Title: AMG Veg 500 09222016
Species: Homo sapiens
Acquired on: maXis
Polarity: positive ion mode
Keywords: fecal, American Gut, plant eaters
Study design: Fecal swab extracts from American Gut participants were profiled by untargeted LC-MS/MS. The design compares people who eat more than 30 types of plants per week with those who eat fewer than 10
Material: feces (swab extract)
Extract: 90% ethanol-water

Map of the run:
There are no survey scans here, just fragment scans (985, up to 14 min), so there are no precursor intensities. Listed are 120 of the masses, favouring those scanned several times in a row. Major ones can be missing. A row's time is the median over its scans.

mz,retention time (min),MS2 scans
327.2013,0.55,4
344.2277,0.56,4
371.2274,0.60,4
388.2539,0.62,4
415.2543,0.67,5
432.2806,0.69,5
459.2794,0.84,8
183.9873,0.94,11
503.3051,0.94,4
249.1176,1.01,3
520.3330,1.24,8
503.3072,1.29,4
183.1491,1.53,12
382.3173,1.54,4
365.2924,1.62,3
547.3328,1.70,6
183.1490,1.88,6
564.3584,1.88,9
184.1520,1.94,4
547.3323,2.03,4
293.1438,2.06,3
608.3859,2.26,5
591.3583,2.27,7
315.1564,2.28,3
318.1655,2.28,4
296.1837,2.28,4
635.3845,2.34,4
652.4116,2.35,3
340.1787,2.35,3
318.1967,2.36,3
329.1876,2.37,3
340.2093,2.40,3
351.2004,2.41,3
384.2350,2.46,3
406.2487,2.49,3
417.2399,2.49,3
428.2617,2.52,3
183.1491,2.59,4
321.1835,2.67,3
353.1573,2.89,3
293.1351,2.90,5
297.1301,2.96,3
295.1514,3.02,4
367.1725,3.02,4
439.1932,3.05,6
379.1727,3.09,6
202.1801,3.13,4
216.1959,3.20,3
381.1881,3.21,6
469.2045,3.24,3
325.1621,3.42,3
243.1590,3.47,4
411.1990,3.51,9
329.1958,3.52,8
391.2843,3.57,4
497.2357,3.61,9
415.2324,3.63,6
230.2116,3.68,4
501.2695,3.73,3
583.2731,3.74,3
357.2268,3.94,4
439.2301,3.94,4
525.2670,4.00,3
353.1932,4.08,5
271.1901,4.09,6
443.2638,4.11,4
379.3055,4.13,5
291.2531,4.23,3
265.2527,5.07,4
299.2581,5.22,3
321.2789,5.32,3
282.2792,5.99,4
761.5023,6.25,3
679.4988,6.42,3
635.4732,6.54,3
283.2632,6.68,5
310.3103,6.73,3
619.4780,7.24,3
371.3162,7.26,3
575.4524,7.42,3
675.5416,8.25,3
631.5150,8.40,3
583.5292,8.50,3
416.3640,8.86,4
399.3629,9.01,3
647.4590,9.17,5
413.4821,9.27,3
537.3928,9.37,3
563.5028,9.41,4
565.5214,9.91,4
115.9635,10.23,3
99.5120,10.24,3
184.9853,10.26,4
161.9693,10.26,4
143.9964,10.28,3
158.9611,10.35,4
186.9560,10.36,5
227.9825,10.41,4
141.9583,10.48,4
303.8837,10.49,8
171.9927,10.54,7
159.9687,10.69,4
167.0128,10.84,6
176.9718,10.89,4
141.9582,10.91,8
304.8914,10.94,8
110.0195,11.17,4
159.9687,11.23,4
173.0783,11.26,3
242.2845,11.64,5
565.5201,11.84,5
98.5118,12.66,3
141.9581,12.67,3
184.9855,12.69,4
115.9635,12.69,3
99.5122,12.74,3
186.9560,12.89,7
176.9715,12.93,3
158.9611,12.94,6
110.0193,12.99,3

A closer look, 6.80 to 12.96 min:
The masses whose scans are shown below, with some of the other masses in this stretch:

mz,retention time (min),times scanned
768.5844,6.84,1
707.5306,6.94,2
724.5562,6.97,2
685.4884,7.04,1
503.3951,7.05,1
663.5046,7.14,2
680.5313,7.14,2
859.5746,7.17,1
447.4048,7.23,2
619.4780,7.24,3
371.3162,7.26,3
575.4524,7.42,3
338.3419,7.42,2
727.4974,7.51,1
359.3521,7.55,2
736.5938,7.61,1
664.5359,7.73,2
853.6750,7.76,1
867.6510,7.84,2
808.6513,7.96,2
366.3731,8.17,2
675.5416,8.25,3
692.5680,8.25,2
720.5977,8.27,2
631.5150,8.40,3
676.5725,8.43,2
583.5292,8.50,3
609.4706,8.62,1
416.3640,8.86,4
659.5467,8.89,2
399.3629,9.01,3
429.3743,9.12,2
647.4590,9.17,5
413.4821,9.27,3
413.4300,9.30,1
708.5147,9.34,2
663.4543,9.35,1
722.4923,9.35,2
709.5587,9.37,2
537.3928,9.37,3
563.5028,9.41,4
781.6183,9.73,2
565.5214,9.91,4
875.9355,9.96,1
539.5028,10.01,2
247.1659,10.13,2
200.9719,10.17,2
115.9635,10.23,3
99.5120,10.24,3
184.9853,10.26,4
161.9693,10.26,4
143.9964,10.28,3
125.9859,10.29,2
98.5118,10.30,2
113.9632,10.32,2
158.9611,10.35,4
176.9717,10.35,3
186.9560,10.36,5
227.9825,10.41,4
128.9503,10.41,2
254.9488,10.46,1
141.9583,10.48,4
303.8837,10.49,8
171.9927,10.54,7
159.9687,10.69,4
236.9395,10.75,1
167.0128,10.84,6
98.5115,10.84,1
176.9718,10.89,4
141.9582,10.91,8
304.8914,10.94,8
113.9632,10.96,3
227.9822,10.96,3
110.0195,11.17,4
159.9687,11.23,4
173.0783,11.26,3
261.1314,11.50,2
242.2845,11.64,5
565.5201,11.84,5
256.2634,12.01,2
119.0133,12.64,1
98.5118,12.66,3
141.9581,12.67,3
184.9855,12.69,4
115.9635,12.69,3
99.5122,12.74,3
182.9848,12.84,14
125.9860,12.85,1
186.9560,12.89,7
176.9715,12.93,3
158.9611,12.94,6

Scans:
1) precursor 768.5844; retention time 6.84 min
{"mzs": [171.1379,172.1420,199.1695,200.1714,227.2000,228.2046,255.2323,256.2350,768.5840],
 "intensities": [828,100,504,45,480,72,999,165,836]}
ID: Ion C40H82NO12+, likely [M+NH4]+ of C40H78O12; structure open.
Possible structures for C40H78O12 [M+NH4]+ (probability):
CCCCCCCCCCCC(=O)OCCOCCOCCOCCOCCOCCOCCOCCOCCOC(=O)CCCCCCCCC (0.44)
CCCCCCCCCCCCCC(=O)OCCOCCOCCOCCOCCOCCOCCOCCOCCOC(=O)CCCCCCC (in silico) (0.08)
something else (0.48)
Peak assignments:
171.1379 = C10H19O2+
199.1695 = C12H23O2+
227.2000 = C14H27O2+
255.2323 = C16H31O2+
768.5840 = C40H82NO12+ precursor

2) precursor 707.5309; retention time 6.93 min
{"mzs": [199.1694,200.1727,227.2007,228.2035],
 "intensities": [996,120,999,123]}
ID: Likely CCCCCCCCCCCC(=O)OCCOCCOCCOCCOCCOCCOCCOCCOC(=O)CCCCCCCCC or a close isomer (C38H74O11, [M+H]+).
Peak assignments:
199.1694 = C12H23O2+
227.2007 = C14H27O2+

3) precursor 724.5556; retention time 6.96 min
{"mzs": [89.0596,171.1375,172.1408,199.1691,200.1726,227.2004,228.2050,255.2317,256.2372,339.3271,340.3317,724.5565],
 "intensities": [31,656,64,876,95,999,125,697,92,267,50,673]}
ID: Comes out with scan 2, and the two masses fit one molecule, C38H74O11, as [M+H]+ there and [M+NH4]+ here. That would make the ion C38H78NO11+.
Possible structures for C38H74O11 [M+NH4]+ (probability):
CCCCCCCCCCCC(=O)OCCOCCOCCOCCOCCOCCOCCOCCOC(=O)CCCCCCCCC (0.48)
CCCCCCCCCCCCCC(=O)OCCOCCOCCOCCOCCOCCOCCOCCOC(=O)CCCCCCC (in silico) (0.06)
something else (0.46)
Peak assignments:
171.1375 = C10H19O2+
199.1691 = C12H23O2+
227.2004 = C14H27O2+
255.2317 = C16H31O2+
724.5565 = C38H78NO11+ precursor

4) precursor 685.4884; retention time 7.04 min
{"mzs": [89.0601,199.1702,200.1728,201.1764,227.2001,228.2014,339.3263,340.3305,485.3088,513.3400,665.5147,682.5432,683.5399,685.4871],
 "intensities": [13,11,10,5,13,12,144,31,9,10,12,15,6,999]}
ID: Tentatively CCCCCCCCCCCC(=O)OCCOCCOCCOCCOCCOCCOCCOC(=O)CCCCCCCCC or a related isomer (C36H70O10, [M+Na]+).
Peak assignments:
227.2001 = C14H27O2+
339.3263 = C22H43O2+
485.3088 = C24H46NaO8+
513.3400 = C26H50NaO8+
685.4871 = C36H70NaO10+ precursor

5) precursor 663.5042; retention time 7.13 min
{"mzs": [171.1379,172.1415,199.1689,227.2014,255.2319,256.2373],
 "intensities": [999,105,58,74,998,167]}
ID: Ion formula C36H71O10+; adduct and structure open. Another ion of the same compound would help confirm this.
Peak assignments:
171.1379 = C10H19O2+
199.1689 = C12H23O2+
255.2319 = C16H31O2+

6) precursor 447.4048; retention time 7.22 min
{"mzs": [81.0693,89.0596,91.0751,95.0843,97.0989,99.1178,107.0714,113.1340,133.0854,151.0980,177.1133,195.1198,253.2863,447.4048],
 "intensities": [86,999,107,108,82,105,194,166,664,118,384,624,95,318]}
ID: Ion C26H55O5+, likely [M+H]+ of C26H54O5; structure open.
Possible structures for C26H54O5 [M+H]+ (probability):
2-[2-[2-(2-octadecoxyethoxy)ethoxy]ethoxy]ethanol, CCCCCCCCCCCCCCCCCCOCCOCCOCCOCCO (0.49)
something else (0.51)
Peak assignments:
81.0693 = C6H9+
91.0751 = C4H11O2+
95.0843 = C7H11+
447.4048 = C26H55O5+ precursor

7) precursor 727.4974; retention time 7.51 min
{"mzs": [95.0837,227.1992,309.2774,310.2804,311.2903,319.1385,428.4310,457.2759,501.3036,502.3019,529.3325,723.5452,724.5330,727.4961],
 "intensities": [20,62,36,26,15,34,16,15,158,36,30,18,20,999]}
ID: Ion formula probably C38H72NaO11+. Another ion of the same compound would help confirm this.
Peak assignments:
227.1992 = C14H27O2+
309.2774 = C20H37O2+
319.1385 = C14H23O8+
727.4961 = C38H72NaO11+ precursor

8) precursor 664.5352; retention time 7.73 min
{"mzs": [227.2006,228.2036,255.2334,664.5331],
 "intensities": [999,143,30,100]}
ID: Ion C36H74NO9+, likely [M+NH4]+ of C36H70O9; structure open.
Peak assignments:
227.2006 = C14H27O2+
664.5331 = C36H74NO9+ precursor

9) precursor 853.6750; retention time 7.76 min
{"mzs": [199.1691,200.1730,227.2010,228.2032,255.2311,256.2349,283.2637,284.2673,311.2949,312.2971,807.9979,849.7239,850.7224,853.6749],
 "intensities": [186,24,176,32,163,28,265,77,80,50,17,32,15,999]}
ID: Likely CCCCCCCCCCCCCCCCCC(=O)OCCOCCOCCOCCOCCOCCOCCOC(=O)CCCCCCCCCCCCCCC or a close isomer (C48H94O10, [M+Na]+). Class: Glycerolipids. Another ion of the same compound would help confirm this.
Peak assignments:
199.1691 = C12H23O2+
227.2010 = C14H27O2+
255.2311 = C16H31O2+
283.2637 = C18H35O2+
311.2949 = C20H39O2+
853.6749 = C48H94NaO10+ precursor

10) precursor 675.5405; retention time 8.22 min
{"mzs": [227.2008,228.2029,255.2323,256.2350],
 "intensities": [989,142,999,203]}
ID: Ion formula C38H75O9+; adduct and structure open. Another ion of the same compound would help confirm this.
Peak assignments:
227.2008 = C14H27O2+
255.2323 = C16H31O2+

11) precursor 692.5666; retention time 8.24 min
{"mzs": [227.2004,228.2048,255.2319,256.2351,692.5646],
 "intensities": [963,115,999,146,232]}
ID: Ion C38H78NO9+, likely [M+NH4]+ of C38H74O9; structure open.
Possible structures for C38H74O9 [M+NH4]+ (probability):
CCCCCCCCCCCCCC(=O)OCCOCCOCCOCCOCCOCCOC(=O)CCCCCCCCCCC (in silico) (0.22)
something else (0.78)
Peak assignments:
227.2004 = C14H27O2+
255.2319 = C16H31O2+
692.5646 = C38H78NO9+ precursor

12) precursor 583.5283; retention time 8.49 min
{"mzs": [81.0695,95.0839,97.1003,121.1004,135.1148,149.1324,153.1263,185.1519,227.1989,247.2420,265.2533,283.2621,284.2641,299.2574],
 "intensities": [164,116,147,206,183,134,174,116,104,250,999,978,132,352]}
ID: Ion C36H71O5+, likely [M+H]+ of C36H70O5; structure open. Class: Fatty Acyls.
Possible structures for C36H70O5 [M+H]+ (probability):
12-(12-hydroxyoctadecanoyloxy)octadecanoic acid, CCCCCCC(O)CCCCCCCCCCC(=O)OC(CCCCCC)CCCCCCCCCCC(=O)O (0.13)
12-(7-hydroxyoctadecanoyloxy)octadecanoic acid, CCCCCCCCCCCC(O)CCCCCC(=O)OC(CCCCCC)CCCCCCCCCCC(=O)O (0.06)
something else (0.81)
Peak assignments:
81.0695 = C6H9+
97.1003 = C7H13+
121.1004 = C9H13+
149.1324 = C11H17+
153.1263 = C10H17O+
227.1989 = C14H27O2+
247.2420 = C18H31+
265.2533 = C18H33O+
283.2621 = C18H35O2+
299.2574 = C18H35O3+

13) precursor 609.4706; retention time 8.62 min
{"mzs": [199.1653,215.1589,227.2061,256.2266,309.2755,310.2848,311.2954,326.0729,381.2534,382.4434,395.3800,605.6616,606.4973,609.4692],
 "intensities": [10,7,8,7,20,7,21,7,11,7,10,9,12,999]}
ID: Ion formula probably C34H66NaO7+. Another ion of the same compound would help confirm this.

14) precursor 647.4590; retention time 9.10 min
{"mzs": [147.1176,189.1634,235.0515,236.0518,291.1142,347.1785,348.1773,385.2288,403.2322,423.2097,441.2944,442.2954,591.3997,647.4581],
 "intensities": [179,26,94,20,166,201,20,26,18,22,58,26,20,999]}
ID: Ion C42H64O3P+, likely [M+H]+ of C42H63O3P; structure open. Class: Benzene and substituted derivatives. This scan alone may not settle the call.
Peak assignments:
189.1634 = C14H21+
235.0515 = C12H12O3P+
291.1142 = C16H20O3P+
347.1785 = C27H23+
647.4581 = C42H64O3P+ precursor

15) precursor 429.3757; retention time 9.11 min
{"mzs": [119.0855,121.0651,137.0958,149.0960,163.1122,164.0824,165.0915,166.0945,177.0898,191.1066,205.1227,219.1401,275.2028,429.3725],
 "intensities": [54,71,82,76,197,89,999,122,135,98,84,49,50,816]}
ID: Ion formula C29H49O2+; adduct and structure open. This scan alone may not settle the call.

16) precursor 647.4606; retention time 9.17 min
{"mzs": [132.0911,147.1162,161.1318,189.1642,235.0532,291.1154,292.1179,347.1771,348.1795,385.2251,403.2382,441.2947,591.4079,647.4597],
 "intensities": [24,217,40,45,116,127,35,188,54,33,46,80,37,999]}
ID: Tentatively Irgafos 168, CC(C)(C)c1ccc(OP(Oc2ccc(C(C)(C)C)cc2C(C)(C)C)Oc2ccc(C(C)(C)C)cc2C(C)(C)C)c(C(C)(C)C)c1 (C42H63O3P, [M+H]+). Class: Benzene and substituted derivatives.
Possible structures for C42H63O3P [M+H]+ (probability):
Irgafos 168, CC(C)(C)c1ccc(OP(Oc2ccc(C(C)(C)C)cc2C(C)(C)C)Oc2ccc(C(C)(C)C)cc2C(C)(C)C)c(C(C)(C)C)c1 (0.66)
tris[2-tert-butyl-4-(2-methylpropyl)phenyl] phosphite, CC(C)Cc1ccc(OP(Oc2ccc(CC(C)C)cc2C(C)(C)C)Oc2ccc(CC(C)C)cc2C(C)(C)C)c(C(C)(C)C)c1 (0.03)
something else (0.31)
Peak assignments:
147.1162 = C11H15+
161.1318 = C12H17+
189.1642 = C14H21+
291.1154 = C23H15+
403.2382 = C24H36O3P+
647.4597 = C42H64O3P+ precursor

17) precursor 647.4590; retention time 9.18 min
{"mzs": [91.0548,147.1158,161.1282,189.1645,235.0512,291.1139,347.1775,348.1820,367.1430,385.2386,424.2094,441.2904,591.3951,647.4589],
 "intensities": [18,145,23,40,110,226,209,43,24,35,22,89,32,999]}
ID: Tentatively Irgafos 168, CC(C)(C)c1ccc(OP(Oc2ccc(C(C)(C)C)cc2C(C)(C)C)Oc2ccc(C(C)(C)C)cc2C(C)(C)C)c(C(C)(C)C)c1 (C42H63O3P, [M+H]+).
Possible structures for C42H63O3P [M+H]+ (probability):
Irgafos 168, CC(C)(C)c1ccc(OP(Oc2ccc(C(C)(C)C)cc2C(C)(C)C)Oc2ccc(C(C)(C)C)cc2C(C)(C)C)c(C(C)(C)C)c1 (0.67)
tris[2-tert-butyl-4-(2-methylpropyl)phenyl] phosphite, CC(C)Cc1ccc(OP(Oc2ccc(CC(C)C)cc2C(C)(C)C)Oc2ccc(CC(C)C)cc2C(C)(C)C)c(C(C)(C)C)c1 (0.03)
something else (0.30)
Peak assignments:
91.0548 = C7H7+
147.1158 = C11H15+
235.0512 = C12H12O3P+
291.1139 = C16H20O3P+
367.1430 = C22H24O3P+
591.3951 = C38H56O3P+
647.4589 = C42H64O3P+ precursor

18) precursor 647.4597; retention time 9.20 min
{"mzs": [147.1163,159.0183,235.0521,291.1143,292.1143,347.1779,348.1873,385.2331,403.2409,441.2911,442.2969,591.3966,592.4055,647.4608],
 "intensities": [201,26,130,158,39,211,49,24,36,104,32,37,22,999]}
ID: Tentatively Irgafos 168, CC(C)(C)c1ccc(OP(Oc2ccc(C(C)(C)C)cc2C(C)(C)C)Oc2ccc(C(C)(C)C)cc2C(C)(C)C)c(C(C)(C)C)c1 (C42H63O3P, [M+H]+). Class: Benzene and substituted derivatives.
Possible structures for C42H63O3P [M+H]+ (probability):
Irgafos 168, CC(C)(C)c1ccc(OP(Oc2ccc(C(C)(C)C)cc2C(C)(C)C)Oc2ccc(C(C)(C)C)cc2C(C)(C)C)c(C(C)(C)C)c1 (0.67)
tris[2-tert-butyl-4-(2-methylpropyl)phenyl] phosphite, CC(C)Cc1ccc(OP(Oc2ccc(CC(C)C)cc2C(C)(C)C)Oc2ccc(CC(C)C)cc2C(C)(C)C)c(C(C)(C)C)c1 (0.03)
something else (0.30)
Peak assignments:
147.1163 = C11H15+
235.0521 = C12H12O3P+
348.1873 = C27H24+•
591.3966 = C38H56O3P+
592.4055 = C38H57O3P+•
647.4608 = C42H64O3P+ precursor

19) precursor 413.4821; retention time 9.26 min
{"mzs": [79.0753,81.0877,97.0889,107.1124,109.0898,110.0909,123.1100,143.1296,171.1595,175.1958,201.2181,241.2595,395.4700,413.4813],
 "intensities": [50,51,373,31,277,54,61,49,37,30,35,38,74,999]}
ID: Precursor loses H2O to 395.4700. By mass alone: 171.1595 C8H19N4+. No formula scored well. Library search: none.

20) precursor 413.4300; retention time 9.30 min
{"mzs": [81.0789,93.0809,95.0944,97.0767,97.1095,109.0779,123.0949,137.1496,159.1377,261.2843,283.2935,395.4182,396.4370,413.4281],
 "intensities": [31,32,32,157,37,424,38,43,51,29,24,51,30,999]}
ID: Precursor loses H2O to 395.4182. By mass alone: 159.1377 C9H19O2+. No formula scored well. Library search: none.

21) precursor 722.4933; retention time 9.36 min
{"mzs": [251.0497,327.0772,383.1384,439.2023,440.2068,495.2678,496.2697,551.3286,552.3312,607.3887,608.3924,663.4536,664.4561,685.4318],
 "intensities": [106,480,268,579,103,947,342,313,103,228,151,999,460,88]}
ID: Ion formula probably C44H69NO5P+.
Peak assignments:
327.0772 = C18H16O4P+
383.1384 = C22H24O4P+
439.2023 = C26H32O4P+
551.3286 = C34H48O4P+
607.3887 = C38H56O4P+
663.4536 = C42H64O4P+

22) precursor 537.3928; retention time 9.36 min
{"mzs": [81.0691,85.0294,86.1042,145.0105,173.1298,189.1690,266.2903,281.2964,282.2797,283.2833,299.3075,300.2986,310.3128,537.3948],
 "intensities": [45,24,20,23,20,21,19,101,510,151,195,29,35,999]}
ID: Ion formula probably C35H53O4+. This scan alone may not settle the call.

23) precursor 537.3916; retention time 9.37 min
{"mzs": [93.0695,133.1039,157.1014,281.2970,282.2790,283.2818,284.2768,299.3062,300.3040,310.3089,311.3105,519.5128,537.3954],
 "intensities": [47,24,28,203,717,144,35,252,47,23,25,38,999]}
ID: Ion formula probably C35H53O4+. This scan alone may not settle the call.

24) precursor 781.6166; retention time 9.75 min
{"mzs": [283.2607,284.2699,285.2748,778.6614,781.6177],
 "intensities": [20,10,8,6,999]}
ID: Ion formula probably C44H86NaO9+.
Peak assignments:
283.2607 = C18H35O2+
781.6177 = C44H86NaO9+ precursor

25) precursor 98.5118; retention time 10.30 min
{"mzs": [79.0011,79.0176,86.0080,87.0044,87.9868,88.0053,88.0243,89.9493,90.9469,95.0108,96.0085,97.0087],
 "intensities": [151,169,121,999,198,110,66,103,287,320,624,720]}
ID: No formula scored well. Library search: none.

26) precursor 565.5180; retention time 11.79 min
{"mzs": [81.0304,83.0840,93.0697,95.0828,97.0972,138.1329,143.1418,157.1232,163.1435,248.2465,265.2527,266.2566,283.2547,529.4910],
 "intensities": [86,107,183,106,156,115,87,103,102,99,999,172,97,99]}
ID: Ion formula C36H69O4+; adduct and structure open. Class: Fatty Acyls.
Peak assignments:
93.0697 = C7H9+
143.1418 = C9H19O+
265.2527 = C18H33O+

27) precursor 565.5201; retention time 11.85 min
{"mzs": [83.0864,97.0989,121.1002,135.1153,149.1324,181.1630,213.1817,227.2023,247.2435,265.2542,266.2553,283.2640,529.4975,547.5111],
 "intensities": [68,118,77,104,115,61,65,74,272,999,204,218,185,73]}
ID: Ion formula C36H69O4+; adduct and structure open. This scan alone may not settle the call.

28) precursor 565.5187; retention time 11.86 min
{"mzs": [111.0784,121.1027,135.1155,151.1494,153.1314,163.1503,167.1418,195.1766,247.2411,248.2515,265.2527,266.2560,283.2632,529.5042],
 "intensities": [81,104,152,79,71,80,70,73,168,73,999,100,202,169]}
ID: Ion formula C36H69O4+; adduct and structure open. Class: Fatty Acyls. This scan alone may not settle the call.
Peak assignments:
135.1155 = C10H15+
167.1418 = C11H19O+
247.2411 = C18H31+
265.2527 = C18H33O+
283.2632 = C18H35O2+

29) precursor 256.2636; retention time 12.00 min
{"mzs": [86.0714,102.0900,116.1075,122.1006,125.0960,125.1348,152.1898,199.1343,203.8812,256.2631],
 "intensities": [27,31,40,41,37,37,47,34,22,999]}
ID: Ion formula probably C16H34NO+.

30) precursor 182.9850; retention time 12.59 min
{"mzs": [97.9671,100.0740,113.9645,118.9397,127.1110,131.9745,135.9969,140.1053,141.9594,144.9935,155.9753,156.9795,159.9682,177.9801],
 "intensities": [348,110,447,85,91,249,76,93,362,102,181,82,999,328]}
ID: Reads as inorganic or metal-containing ion.

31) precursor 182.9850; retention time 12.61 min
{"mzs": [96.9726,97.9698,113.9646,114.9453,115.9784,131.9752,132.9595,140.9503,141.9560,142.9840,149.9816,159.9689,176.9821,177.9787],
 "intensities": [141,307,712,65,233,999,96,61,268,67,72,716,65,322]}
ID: Reads as inorganic or metal-containing ion.

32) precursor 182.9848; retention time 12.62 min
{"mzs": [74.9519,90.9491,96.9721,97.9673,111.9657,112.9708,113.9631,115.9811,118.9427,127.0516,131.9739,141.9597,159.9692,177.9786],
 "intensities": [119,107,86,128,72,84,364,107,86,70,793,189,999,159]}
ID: Reads as inorganic or metal-containing ion.

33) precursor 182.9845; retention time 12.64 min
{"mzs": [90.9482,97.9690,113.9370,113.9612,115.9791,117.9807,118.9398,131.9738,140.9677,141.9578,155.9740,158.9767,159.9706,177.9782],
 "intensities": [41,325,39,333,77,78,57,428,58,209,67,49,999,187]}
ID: Reads as inorganic or metal-containing ion.

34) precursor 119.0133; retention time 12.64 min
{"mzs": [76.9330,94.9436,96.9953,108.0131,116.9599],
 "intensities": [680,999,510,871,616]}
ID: Reads as inorganic or metal-containing ion.

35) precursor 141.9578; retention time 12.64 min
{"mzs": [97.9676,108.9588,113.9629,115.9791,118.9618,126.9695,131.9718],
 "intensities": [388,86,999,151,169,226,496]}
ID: Reads as inorganic or metal-containing ion.

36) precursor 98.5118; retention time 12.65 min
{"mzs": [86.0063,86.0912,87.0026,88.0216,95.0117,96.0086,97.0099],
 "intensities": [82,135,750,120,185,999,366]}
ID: No formula scored well. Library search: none.

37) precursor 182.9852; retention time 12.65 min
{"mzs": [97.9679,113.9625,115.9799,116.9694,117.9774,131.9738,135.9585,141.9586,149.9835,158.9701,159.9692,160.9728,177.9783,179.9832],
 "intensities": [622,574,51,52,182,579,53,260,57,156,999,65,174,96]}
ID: Reads as inorganic or metal-containing ion.

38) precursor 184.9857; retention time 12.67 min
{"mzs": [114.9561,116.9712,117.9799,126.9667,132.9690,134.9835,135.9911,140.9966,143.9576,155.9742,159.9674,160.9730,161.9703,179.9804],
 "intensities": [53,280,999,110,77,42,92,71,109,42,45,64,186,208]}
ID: Reads as inorganic or metal-containing ion.

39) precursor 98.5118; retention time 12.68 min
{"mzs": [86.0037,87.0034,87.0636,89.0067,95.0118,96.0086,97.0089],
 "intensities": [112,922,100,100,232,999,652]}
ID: No formula scored well. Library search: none.

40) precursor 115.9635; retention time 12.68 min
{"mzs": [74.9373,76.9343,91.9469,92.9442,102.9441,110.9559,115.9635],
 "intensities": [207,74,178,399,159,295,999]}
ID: Reads as inorganic or metal-containing ion.

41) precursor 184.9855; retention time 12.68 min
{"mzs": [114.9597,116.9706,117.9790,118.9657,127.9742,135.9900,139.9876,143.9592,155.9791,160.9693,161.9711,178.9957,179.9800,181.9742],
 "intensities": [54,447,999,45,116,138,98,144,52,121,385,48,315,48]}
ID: Reads as inorganic or metal-containing ion.

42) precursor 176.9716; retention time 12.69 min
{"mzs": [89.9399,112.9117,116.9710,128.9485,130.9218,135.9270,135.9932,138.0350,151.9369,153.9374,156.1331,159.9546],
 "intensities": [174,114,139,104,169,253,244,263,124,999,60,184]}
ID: Ion formula probably CH7O6P2+. Much of the strong signal is not assigned to this ion.

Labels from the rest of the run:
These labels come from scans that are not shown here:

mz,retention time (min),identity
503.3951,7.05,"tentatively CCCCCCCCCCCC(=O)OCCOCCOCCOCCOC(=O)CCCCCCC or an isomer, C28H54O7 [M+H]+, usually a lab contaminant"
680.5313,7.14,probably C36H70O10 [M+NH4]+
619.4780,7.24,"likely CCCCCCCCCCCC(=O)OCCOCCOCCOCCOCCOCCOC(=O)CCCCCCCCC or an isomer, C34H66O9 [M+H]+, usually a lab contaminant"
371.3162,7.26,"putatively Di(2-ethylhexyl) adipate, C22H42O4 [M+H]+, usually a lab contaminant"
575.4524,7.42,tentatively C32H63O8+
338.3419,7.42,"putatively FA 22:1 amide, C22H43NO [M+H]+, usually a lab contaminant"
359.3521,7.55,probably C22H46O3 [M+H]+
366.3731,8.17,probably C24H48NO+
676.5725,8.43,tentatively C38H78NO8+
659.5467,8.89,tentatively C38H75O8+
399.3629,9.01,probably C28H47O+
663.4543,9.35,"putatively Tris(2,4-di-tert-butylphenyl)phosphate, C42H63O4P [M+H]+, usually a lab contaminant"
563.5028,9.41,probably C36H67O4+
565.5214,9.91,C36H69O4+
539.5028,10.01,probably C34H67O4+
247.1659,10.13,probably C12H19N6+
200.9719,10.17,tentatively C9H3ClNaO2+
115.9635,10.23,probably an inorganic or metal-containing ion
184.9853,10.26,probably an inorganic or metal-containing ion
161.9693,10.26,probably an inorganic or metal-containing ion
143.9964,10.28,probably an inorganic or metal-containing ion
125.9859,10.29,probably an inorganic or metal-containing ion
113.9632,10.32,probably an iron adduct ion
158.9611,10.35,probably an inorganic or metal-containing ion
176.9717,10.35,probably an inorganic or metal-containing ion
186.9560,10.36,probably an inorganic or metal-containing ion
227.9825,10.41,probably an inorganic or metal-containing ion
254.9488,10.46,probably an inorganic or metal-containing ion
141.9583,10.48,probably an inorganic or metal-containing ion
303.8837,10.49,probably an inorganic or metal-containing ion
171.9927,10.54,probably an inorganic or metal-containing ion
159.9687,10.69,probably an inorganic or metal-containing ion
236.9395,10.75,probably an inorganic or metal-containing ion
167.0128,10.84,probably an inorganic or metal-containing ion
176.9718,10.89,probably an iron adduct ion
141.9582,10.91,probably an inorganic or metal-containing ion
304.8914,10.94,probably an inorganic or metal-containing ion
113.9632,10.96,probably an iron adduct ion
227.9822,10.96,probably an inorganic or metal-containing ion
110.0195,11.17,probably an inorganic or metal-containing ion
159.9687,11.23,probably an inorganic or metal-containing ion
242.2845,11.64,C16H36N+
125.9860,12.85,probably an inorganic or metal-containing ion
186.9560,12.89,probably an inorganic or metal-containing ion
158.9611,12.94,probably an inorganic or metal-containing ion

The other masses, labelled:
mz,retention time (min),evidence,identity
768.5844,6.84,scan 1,probably C40H78O12 [M+NH4]+
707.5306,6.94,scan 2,"likely CCCCCCCCCCCC(=O)OCCOCCOCCOCCOCCOCCOCCOCCOC(=O)CCCCCCCCC or an isomer, C38H74O11 [M+H]+, usually a lab contaminant"
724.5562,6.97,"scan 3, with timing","probably [M+NH4]+ of the molecule that gives 707.5306 (C38H74O11), usually a lab contaminant"
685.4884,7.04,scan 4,"tentatively CCCCCCCCCCCC(=O)OCCOCCOCCOCCOCCOCCOCCOC(=O)CCCCCCCCC or an isomer, C36H70O10 [M+Na]+, usually a lab contaminant"
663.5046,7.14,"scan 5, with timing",probably [M+H]+ of the molecule that gives 680.5313 (C36H70O10)
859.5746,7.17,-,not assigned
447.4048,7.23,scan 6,probably C26H54O5 [M+H]+
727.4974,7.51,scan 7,tentatively C38H72NaO11+
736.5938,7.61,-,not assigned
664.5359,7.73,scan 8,probably C36H70O9 [M+NH4]+
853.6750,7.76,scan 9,"likely CCCCCCCCCCCCCCCCCC(=O)OCCOCCOCCOCCOCCOCCOCCOC(=O)CCCCCCCCCCCCCCC or an isomer, C48H94O10 [M+Na]+, usually a lab contaminant"
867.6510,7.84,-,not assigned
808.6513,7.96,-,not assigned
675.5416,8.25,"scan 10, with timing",probably [M+H]+ of the molecule that gives 692.5680 (C38H74O9)
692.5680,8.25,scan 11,probably C38H74O9 [M+NH4]+
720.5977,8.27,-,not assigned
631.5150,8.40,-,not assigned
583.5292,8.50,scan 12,probably C36H70O5 [M+H]+
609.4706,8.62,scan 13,tentatively C34H66NaO7+
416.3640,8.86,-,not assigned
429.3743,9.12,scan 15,probably C29H49O2+
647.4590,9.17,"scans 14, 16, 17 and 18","tentatively Irgafos 168, C42H63O3P [M+H]+, usually a lab contaminant"
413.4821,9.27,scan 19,not assigned
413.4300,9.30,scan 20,not assigned
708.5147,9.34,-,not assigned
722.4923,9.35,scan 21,tentatively C44H69NO5P+
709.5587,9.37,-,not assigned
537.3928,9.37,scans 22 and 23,tentatively C35H53O4+
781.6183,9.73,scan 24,tentatively C44H86NaO9+
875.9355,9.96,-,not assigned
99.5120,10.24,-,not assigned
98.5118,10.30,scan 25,not assigned
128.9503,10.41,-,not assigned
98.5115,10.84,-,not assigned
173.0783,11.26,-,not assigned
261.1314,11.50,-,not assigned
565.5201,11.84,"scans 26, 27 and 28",C36H69O4+
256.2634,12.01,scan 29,tentatively C16H34NO+
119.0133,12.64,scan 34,probably an inorganic or metal-containing ion
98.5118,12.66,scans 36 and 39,not assigned
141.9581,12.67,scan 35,probably an inorganic or metal-containing ion
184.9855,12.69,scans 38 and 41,probably an inorganic or metal-containing ion
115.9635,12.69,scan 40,probably an inorganic or metal-containing ion
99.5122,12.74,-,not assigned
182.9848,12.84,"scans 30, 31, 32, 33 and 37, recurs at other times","probably an inorganic or metal-containing ion (perhaps background, or a peak's tail)"
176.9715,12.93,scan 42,tentatively CH7O6P2+ (the spectrum may be mixed)

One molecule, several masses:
- At 6.94 min, 2 masses probably come from one molecule, likely CCCCCCCCCCCC(=O)OCCOCCOCCOCCOCCOCCOCCOCCOC(=O)CCCCCCCCC or an isomer (C38H74O11), usually a lab contaminant: 707.5306 [M+H]+ and 724.5562 [M+NH4]+.
- At 7.14 min, 2 masses probably come from one molecule, C36H70O10: 680.5313 [M+NH4]+ and 663.5046 [M+H]+.
- At 8.25 min, 2 masses probably come from one molecule, C38H74O9: 692.5680 [M+NH4]+ and 675.5416 [M+H]+.